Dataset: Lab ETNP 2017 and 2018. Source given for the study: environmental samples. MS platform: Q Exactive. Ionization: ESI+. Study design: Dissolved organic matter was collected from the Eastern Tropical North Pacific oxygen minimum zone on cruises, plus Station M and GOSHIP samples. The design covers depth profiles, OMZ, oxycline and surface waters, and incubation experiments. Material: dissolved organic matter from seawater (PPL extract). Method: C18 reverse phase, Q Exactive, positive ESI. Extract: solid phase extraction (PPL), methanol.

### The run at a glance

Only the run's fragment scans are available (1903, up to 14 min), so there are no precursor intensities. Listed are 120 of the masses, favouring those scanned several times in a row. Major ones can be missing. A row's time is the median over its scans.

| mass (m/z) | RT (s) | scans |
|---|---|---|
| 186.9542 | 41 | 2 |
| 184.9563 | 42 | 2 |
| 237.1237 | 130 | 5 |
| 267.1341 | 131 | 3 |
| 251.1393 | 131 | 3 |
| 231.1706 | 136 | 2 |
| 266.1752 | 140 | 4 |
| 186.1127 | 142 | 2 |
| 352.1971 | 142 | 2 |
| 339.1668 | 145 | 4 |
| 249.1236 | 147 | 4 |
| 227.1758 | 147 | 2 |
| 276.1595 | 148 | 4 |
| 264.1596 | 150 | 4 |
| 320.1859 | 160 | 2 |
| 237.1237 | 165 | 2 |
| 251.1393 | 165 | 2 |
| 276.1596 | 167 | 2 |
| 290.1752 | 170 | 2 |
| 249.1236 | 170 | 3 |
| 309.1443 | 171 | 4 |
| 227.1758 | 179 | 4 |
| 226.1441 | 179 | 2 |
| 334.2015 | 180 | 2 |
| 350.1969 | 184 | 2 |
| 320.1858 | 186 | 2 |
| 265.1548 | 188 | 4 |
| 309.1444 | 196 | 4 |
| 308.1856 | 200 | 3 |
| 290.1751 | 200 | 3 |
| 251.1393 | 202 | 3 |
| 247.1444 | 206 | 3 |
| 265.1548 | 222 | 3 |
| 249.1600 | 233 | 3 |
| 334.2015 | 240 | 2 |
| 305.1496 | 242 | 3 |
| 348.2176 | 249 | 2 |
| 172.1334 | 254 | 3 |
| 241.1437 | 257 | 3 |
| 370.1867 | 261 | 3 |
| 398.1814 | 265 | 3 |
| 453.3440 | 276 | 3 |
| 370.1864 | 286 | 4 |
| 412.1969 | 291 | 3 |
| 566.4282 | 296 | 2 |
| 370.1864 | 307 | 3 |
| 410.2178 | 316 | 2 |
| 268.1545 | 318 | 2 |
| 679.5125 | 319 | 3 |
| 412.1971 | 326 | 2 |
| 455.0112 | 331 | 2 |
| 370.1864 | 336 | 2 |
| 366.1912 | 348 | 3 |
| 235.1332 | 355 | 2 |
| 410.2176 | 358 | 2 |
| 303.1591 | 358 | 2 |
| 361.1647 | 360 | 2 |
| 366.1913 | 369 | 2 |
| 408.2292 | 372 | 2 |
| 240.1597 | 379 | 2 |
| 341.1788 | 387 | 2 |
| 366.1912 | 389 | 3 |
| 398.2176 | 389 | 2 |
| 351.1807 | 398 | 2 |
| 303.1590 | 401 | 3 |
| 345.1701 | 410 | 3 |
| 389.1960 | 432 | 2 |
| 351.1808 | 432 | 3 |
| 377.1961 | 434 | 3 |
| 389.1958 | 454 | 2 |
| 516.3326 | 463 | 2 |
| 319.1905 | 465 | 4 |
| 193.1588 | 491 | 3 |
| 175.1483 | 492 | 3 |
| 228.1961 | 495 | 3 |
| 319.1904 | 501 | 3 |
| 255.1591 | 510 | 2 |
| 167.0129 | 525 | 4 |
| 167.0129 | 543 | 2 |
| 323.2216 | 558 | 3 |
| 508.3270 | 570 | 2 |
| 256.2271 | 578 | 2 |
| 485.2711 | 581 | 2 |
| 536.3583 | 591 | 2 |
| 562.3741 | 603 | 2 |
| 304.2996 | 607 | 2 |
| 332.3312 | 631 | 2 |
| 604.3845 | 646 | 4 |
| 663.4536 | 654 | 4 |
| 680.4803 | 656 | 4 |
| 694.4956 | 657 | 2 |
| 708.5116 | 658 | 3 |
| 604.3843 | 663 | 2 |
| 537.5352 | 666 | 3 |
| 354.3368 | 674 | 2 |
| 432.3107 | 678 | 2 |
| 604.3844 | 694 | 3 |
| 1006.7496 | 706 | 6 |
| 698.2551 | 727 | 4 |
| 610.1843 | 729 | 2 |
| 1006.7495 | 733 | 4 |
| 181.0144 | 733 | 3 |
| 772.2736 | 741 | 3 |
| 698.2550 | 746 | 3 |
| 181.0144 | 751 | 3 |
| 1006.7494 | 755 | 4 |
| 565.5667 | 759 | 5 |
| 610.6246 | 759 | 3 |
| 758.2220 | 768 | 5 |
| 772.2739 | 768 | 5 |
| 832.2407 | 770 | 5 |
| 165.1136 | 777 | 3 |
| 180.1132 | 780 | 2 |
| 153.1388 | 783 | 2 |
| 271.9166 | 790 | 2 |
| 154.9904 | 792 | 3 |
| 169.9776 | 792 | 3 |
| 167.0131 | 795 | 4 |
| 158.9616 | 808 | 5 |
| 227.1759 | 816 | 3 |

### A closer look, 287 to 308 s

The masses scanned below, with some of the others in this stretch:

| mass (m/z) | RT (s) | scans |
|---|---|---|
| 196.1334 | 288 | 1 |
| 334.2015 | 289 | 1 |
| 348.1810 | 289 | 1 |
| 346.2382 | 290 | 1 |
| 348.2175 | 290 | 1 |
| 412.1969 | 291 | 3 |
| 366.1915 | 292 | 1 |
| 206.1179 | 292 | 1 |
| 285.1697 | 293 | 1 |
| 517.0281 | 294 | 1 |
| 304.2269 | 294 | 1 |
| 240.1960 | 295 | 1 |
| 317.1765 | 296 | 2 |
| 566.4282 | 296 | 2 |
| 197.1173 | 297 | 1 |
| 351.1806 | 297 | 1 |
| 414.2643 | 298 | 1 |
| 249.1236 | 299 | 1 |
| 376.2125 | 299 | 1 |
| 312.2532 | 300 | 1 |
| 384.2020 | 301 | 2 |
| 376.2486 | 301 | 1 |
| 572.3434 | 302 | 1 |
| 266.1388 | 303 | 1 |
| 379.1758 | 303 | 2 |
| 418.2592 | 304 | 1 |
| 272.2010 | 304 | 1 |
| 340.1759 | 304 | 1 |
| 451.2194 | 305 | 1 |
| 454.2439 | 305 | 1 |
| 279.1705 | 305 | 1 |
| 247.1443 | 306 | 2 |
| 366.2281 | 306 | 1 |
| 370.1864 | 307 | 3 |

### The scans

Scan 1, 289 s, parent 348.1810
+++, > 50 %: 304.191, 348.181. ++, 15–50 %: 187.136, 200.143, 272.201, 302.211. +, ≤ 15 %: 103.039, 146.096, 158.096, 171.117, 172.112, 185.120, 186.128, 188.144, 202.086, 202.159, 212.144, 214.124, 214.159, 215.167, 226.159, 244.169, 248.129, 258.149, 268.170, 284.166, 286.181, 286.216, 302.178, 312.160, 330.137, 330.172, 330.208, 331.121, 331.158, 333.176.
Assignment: Ion formula probably C19H26NO5+.
Annotated peaks:
  348.181: C19H26NO5+ (precursor)
  304.191: C18H26NO3+
  286.181: C18H24NO2+
  258.149: C16H20NO2+
  244.169: C16H22NO+
  226.159: C16H20N+
  214.159: C15H20N+
  200.143: C14H18N+
  188.144: C13H18N+
  187.136: C13H17N+•
  186.128: C13H16N+
  172.112: C12H14N+
  158.096: C11H12N+
  146.096: C10H12N+

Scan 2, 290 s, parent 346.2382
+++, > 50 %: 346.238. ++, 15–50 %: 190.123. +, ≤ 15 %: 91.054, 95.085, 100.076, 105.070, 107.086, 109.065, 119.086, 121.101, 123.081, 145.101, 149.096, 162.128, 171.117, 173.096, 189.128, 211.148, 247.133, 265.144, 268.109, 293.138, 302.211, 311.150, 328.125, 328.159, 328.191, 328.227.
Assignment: Composition C21H32NO3+; not identified further.
Annotated peaks:
  346.238: C21H32NO3+ (precursor)
  328.227: C21H30NO2+
  302.211: C19H28NO2+
  247.133: C15H19O3+
  190.123: C12H16NO+
  189.128: C13H17O+
  171.117: C13H15+
  162.128: C11H16N+
  123.081: C8H11O+
  119.086: C9H11+
  109.065: C7H9O+
  107.086: C8H11+
  105.070: C8H9+
  100.076: C5H10NO+
  91.054: C7H7+

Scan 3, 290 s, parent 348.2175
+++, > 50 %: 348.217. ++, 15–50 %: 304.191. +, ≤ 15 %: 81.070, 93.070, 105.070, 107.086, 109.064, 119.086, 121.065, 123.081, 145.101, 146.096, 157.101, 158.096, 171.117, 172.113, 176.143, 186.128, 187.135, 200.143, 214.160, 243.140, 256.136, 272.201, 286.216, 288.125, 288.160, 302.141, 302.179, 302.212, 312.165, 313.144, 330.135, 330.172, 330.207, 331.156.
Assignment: Likely formula C20H29NO4 ([M+H]+, ion C20H30NO4+).
Annotated peaks:
  348.217: C20H30NO4+ (precursor)
  330.207: C20H28NO3+
  304.191: C18H26NO3+
  302.212: C19H28NO2+
  288.160: C17H22NO3+
  286.216: C19H28NO+
  272.201: C18H26NO+
  214.160: C15H20N+
  200.143: C14H18N+
  187.135: C13H17N+•
  176.143: C12H18N+
  172.113: C12H14N+
  171.117: C13H15+
  157.101: C12H13+
  146.096: C10H12N+
  145.101: C11H13+
  123.081: C8H11O+
  121.065: C8H9O+
  119.086: C9H11+
  109.064: C7H9O+
  107.086: C8H11+
  105.070: C8H9+
  93.070: C7H9+

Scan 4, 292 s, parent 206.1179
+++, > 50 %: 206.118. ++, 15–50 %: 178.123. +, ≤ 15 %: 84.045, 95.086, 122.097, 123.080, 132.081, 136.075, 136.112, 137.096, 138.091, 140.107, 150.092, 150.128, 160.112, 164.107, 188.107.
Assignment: Composition C12H16NO2+; not identified further.
Annotated peaks:
  206.118: C12H16NO2+ (precursor)
  188.107: C12H14NO+
  178.123: C11H16NO+
  164.107: C10H14NO+
  160.112: C11H14N+
  150.128: C10H16N+
  150.092: C9H12NO+
  140.107: C8H14NO+
  138.091: C8H12NO+
  136.112: C9H14N+
  123.080: C8H11O+
  122.097: C8H12N+
  95.086: C7H11+
  84.045: C4H6NO+

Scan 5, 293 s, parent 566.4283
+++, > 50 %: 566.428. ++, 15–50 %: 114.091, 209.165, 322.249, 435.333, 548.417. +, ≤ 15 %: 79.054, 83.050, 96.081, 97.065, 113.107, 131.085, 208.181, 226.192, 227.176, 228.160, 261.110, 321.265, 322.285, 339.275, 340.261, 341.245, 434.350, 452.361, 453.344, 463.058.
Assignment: Tentatively O=C1CCCCCNC(=O)CCCCCNC(=O)CCCCCNC(=O)CCCCCNC(=O)CCCCCN1 (C30H55N5O5, [M+H]+).
Annotated peaks:
  566.428: C30H56N5O5+ (precursor)
  548.417: C30H54N5O4+
  453.344: C24H45N4O4+
  435.333: C24H43N4O3+
  341.245: C18H33N2O4+
  339.275: C18H35N4O2+
  322.249: C18H32N3O2+
  228.160: C12H22NO3+
  227.176: C12H23N2O2+
  226.192: C12H24N3O+
  209.165: C12H21N2O+
  208.181: C12H22N3+
  114.091: C6H12NO+
  113.107: C6H13N2+
  96.081: C6H10N+
Structure candidates for C30H55N5O5 [M+H]+, most likely first:
  0.58 O=C1CCCCCNC(=O)CCCCCNC(=O)CCCCCNC(=O)CCCCCNC(=O)CCCCCN1
  0.42 not listed

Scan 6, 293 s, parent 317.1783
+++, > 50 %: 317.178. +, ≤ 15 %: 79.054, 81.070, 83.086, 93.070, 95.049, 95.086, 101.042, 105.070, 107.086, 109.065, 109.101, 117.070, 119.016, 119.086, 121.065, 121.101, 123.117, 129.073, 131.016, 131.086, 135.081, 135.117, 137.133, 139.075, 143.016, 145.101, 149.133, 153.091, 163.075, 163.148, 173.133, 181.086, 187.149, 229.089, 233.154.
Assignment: Ranked ion formulas (unconfirmed): C16H29O4S+, score 0.59. If right, neutral C16H28O4S, [M+H]+. Assuming C16H29O4S+: assigned ions: 233.154 C15H21O2+, 229.089 C11H17O3S+, 187.149 C14H19+, 181.086 C10H13O3+, 173.133 C13H17+, 163.148 C12H19+, 163.075 C10H11O2+, 153.091 C9H13O2+, 149.133 C11H17+, 145.101 C11H13+, 143.016 C6H7O2S+, 139.075 C8H11O2+, 137.133 C10H17+, 135.117 C10H15+, 135.081 C9H11O+, 131.086 C10H11+, 131.016 C5H7O2S+, 129.073 C7H13S+, 123.117 C9H15+, 121.101 C9H13+, 121.065 C8H9O+, 119.086 C9H11+, 119.016 C4H7O2S+, 117.070 C9H9+, 109.101 C8H13+, 109.065 C7H9O+, 107.086 C8H11+, 105.070 C8H9+, 101.042 C5H9S+, 95.086 C7H11+, 95.049 C6H7O+, 93.070 C7H9+, 83.086 C6H11+, 81.070 C6H9+, 79.054 C6H7+. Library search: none.

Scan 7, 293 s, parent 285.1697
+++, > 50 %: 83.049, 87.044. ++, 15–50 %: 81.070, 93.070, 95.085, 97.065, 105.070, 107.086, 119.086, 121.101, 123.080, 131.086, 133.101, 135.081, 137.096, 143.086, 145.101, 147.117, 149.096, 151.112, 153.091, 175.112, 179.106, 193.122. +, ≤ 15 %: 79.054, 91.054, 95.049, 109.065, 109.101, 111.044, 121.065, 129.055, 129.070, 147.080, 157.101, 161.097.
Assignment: Likely formula C15H24O5 ([M+H]+, ion C15H25O5+).
Annotated peaks:
  193.122: C12H17O2+
  179.106: C11H15O2+
  175.112: C12H15O+
  157.101: C12H13+
  153.091: C9H13O2+
  151.112: C10H15O+
  149.096: C10H13O+
  147.117: C11H15+
  147.080: C10H11O+
  145.101: C11H13+
  143.086: C11H11+
  137.096: C9H13O+
  135.081: C9H11O+
  133.101: C10H13+
  131.086: C10H11+
  129.070: C10H9+
  129.055: C6H9O3+
  123.080: C8H11O+
  121.101: C9H13+
  121.065: C8H9O+
  119.086: C9H11+
  111.044: C6H7O2+
  109.101: C8H13+
  109.065: C7H9O+
  107.086: C8H11+
  105.070: C8H9+
  97.065: C6H9O+
  95.085: C7H11+
  95.049: C6H7O+
  93.070: C7H9+
  91.054: C7H7+
  87.044: C4H7O2+
  83.049: C5H7O+
  81.070: C6H9+
  79.054: C6H7+

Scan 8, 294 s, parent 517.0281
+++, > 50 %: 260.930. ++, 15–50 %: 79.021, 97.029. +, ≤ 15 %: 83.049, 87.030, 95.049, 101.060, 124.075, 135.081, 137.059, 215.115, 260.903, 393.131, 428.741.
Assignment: Small ions: 135.081 C9H11O+, 101.060 C5H9O2+, 97.029 C5H5O2+. No confident formula. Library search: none.

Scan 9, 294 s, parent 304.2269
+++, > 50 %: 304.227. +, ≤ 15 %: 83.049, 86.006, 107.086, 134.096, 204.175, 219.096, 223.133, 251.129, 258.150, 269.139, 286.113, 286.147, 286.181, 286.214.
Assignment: Small ions: 134.096 C9H12N+, 107.086 C8H11+, 83.049 C5H7O+. No confident formula. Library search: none.

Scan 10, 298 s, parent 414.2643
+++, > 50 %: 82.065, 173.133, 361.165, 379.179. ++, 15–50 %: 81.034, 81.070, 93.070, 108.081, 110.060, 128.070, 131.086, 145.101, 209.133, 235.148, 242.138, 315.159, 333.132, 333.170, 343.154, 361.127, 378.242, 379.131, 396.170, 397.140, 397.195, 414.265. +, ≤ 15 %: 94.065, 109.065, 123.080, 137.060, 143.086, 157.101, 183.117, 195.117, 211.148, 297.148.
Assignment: Losses from the precursor: 2 H2O to 378.242. Small ions: 173.133 C13H17+, 157.101 C12H13+, 145.101 C11H13+, 143.086 C11H11+, 131.086 C10H11+, 110.060 C6H8NO+, 109.065 C7H9O+, 108.081 C7H10N+, 94.065 C6H8N+, 93.070 C7H9+, 82.065 C5H8N+, 81.070 C6H9+, 81.034 C5H5O+. No confident formula. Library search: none.

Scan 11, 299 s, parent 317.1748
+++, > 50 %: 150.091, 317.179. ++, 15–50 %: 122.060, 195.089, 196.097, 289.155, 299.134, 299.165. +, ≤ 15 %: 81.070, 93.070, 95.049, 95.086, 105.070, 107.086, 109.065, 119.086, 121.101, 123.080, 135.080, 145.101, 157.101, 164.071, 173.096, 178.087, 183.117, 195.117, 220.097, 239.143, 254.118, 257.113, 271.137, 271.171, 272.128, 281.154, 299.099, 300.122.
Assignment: Losses from the precursor: H2O to 299.165, 2 H2O to 281.154. Small ions: 157.101 C12H13+, 150.091 C9H12NO+, 145.101 C11H13+, 135.080 C9H11O+, 123.080 C8H11O+, 122.060 C7H8NO+, 121.101 C9H13+, 119.086 C9H11+, 109.065 C7H9O+, 107.086 C8H11+, 105.070 C8H9+, 95.086 C7H11+, 95.049 C6H7O+, 93.070 C7H9+, 81.070 C6H9+. No confident formula. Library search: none.

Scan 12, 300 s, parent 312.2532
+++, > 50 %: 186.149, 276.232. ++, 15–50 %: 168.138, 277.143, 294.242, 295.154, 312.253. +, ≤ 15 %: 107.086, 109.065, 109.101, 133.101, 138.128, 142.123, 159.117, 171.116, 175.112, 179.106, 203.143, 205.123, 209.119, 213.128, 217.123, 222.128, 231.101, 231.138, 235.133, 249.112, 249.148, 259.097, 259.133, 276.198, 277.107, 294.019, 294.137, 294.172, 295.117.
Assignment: Likely formula C18H33NO3 ([M+H]+, ion C18H34NO3+).
Annotated peaks:
  312.253: C18H34NO3+ (precursor)
  294.242: C18H32NO2+
  276.232: C18H30NO+
  186.149: C10H20NO2+
  168.138: C10H18NO+

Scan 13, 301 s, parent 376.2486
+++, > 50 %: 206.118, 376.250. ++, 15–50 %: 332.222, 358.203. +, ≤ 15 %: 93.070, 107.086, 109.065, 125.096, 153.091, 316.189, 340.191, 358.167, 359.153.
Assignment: Ion formula probably C22H34NO4+.
Annotated peaks:
  376.250: C22H34NO4+ (precursor)
  332.222: C20H30NO3+
  316.189: C19H26NO3+
  206.118: C12H16NO2+
  153.091: C9H13O2+
  125.096: C8H13O+
  109.065: C7H9O+
  107.086: C8H11+
  93.070: C7H9+

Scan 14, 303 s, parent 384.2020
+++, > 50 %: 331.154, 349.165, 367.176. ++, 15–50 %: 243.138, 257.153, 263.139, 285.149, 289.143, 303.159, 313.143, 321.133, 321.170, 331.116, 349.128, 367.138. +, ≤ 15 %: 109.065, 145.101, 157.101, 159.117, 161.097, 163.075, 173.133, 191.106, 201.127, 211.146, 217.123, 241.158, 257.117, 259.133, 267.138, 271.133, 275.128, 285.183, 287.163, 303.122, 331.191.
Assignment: Likely formula C19H26O7 ([M+NH4]+, ion C19H30NO7+).
Annotated peaks:
  367.176: C19H27O7+
  349.165: C19H25O6+
  331.154: C19H23O5+
  321.170: C18H25O5+
  321.133: C17H21O6+
  313.143: C19H21O4+
  303.159: C18H23O4+
  303.122: C17H19O5+
  289.143: C17H21O4+
  287.163: C18H23O3+
  285.149: C18H21O3+
  275.128: C16H19O4+
  271.133: C17H19O3+
  267.138: C18H19O2+
  259.133: C16H19O3+
  257.153: C17H21O2+
  257.117: C16H17O3+
  243.138: C16H19O2+
  241.158: C17H21O+
  217.123: C14H17O2+
  201.127: C14H17O+
  191.106: C12H15O2+
  173.133: C13H17+
  163.075: C10H11O2+
  161.097: C11H13O+
  159.117: C12H15+
  157.101: C12H13+
  145.101: C11H13+
  109.065: C7H9O+

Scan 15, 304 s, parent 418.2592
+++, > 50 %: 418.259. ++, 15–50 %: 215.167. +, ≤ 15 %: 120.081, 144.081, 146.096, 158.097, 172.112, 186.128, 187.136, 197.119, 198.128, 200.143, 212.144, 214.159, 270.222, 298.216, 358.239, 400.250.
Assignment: Likely formula C24H35NO5 ([M+H]+, ion C24H36NO5+).
Annotated peaks:
  418.259: C24H36NO5+ (precursor)
  358.239: C22H32NO3+
  298.216: C20H28NO+
  270.222: C19H28N+
  215.167: C15H21N+•
  214.159: C15H20N+
  212.144: C15H18N+
  200.143: C14H18N+
  186.128: C13H16N+
  158.097: C11H12N+
  146.096: C10H12N+
  144.081: C10H10N+

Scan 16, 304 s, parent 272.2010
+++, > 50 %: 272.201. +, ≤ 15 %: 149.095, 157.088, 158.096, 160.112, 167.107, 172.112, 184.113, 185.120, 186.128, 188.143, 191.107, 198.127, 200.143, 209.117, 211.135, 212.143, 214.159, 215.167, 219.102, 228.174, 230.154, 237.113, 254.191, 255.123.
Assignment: Likely formula C18H25NO ([M+H]+, ion C18H26NO+).
Annotated peaks:
  272.201: C18H26NO+ (precursor)
  254.191: C18H24N+
  230.154: C15H20NO+
  228.174: C16H22N+
  215.167: C15H21N+•
  214.159: C15H20N+
  212.143: C15H18N+
  211.135: C15H17N+•
  200.143: C14H18N+
  198.127: C14H16N+
  188.143: C13H18N+
  186.128: C13H16N+
  185.120: C13H15N+•
  184.113: C13H14N+
  172.112: C12H14N+
  160.112: C11H14N+
  158.096: C11H12N+
  149.095: C10H13O+

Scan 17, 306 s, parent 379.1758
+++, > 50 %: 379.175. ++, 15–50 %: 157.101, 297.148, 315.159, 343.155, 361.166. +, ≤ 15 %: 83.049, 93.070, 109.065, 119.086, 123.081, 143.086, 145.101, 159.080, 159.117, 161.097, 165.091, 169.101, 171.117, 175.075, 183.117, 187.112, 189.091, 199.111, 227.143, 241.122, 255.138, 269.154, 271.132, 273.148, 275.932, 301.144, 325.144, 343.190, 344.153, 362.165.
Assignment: Likely formula C20H26O7 ([M+H]+, ion C20H27O7+).
Annotated peaks:
  379.175: C20H27O7+ (precursor)
  361.166: C20H25O6+
  343.155: C20H23O5+
  325.144: C20H21O4+
  315.159: C19H23O4+
  301.144: C18H21O4+
  297.148: C19H21O3+
  273.148: C17H21O3+
  271.132: C17H19O3+
  269.154: C18H21O2+
  255.138: C17H19O2+
  241.122: C16H17O2+
  227.143: C16H19O+
  199.111: C14H15O+
  189.091: C12H13O2+
  187.112: C13H15O+
  183.117: C14H15+
  175.075: C11H11O2+
  171.117: C13H15+
  169.101: C13H13+
  165.091: C10H13O2+
  161.097: C11H13O+
  159.117: C12H15+
  159.080: C11H11O+
  157.101: C12H13+
  145.101: C11H13+
  143.086: C11H11+
  123.081: C8H11O+
  119.086: C9H11+
  109.065: C7H9O+
  93.070: C7H9+
  83.049: C5H7O+

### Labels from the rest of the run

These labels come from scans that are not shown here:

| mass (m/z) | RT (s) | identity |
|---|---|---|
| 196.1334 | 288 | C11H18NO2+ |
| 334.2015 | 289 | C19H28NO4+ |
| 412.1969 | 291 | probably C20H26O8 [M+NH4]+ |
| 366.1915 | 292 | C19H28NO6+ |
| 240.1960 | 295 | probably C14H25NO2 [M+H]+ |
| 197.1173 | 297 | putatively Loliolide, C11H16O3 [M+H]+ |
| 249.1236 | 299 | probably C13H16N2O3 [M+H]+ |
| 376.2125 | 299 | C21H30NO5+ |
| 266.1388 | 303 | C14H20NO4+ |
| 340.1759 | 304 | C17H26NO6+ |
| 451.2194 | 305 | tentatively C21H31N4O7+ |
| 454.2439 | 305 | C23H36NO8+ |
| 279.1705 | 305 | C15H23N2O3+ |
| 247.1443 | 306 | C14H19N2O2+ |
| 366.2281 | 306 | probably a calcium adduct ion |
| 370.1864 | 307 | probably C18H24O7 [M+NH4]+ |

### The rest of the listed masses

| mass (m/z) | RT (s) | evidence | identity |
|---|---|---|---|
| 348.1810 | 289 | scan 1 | tentatively C19H26NO5+ |
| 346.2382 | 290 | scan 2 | C21H32NO3+ |
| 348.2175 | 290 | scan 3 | probably C20H29NO4 [M+H]+ |
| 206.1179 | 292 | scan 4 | C12H16NO2+ |
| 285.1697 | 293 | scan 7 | probably C15H24O5 [M+H]+ |
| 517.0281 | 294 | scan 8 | not assigned |
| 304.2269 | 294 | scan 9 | not assigned |
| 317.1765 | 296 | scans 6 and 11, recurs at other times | not assigned (perhaps background, or a peak's tail) |
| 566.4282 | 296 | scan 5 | tentatively O=C1CCCCCNC(=O)CCCCCNC(=O)CCCCCNC(=O)CCCCCNC(=O)CCCCCN1, C30H55N5O5 [M+H]+, usually a lab contaminant |
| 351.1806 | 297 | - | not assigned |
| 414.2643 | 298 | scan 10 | not assigned |
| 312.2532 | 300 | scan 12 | probably C18H33NO3 [M+H]+ |
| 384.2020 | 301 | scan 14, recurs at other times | probably C19H26O7 [M+NH4]+ (perhaps background, or a peak's tail) |
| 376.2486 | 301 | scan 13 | tentatively C22H34NO4+ |
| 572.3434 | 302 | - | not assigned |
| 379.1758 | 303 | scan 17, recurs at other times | probably C20H26O7 [M+H]+ (perhaps background, or a peak's tail) |
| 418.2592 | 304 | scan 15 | probably C24H35NO5 [M+H]+ |
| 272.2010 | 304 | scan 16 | probably C18H25NO [M+H]+ |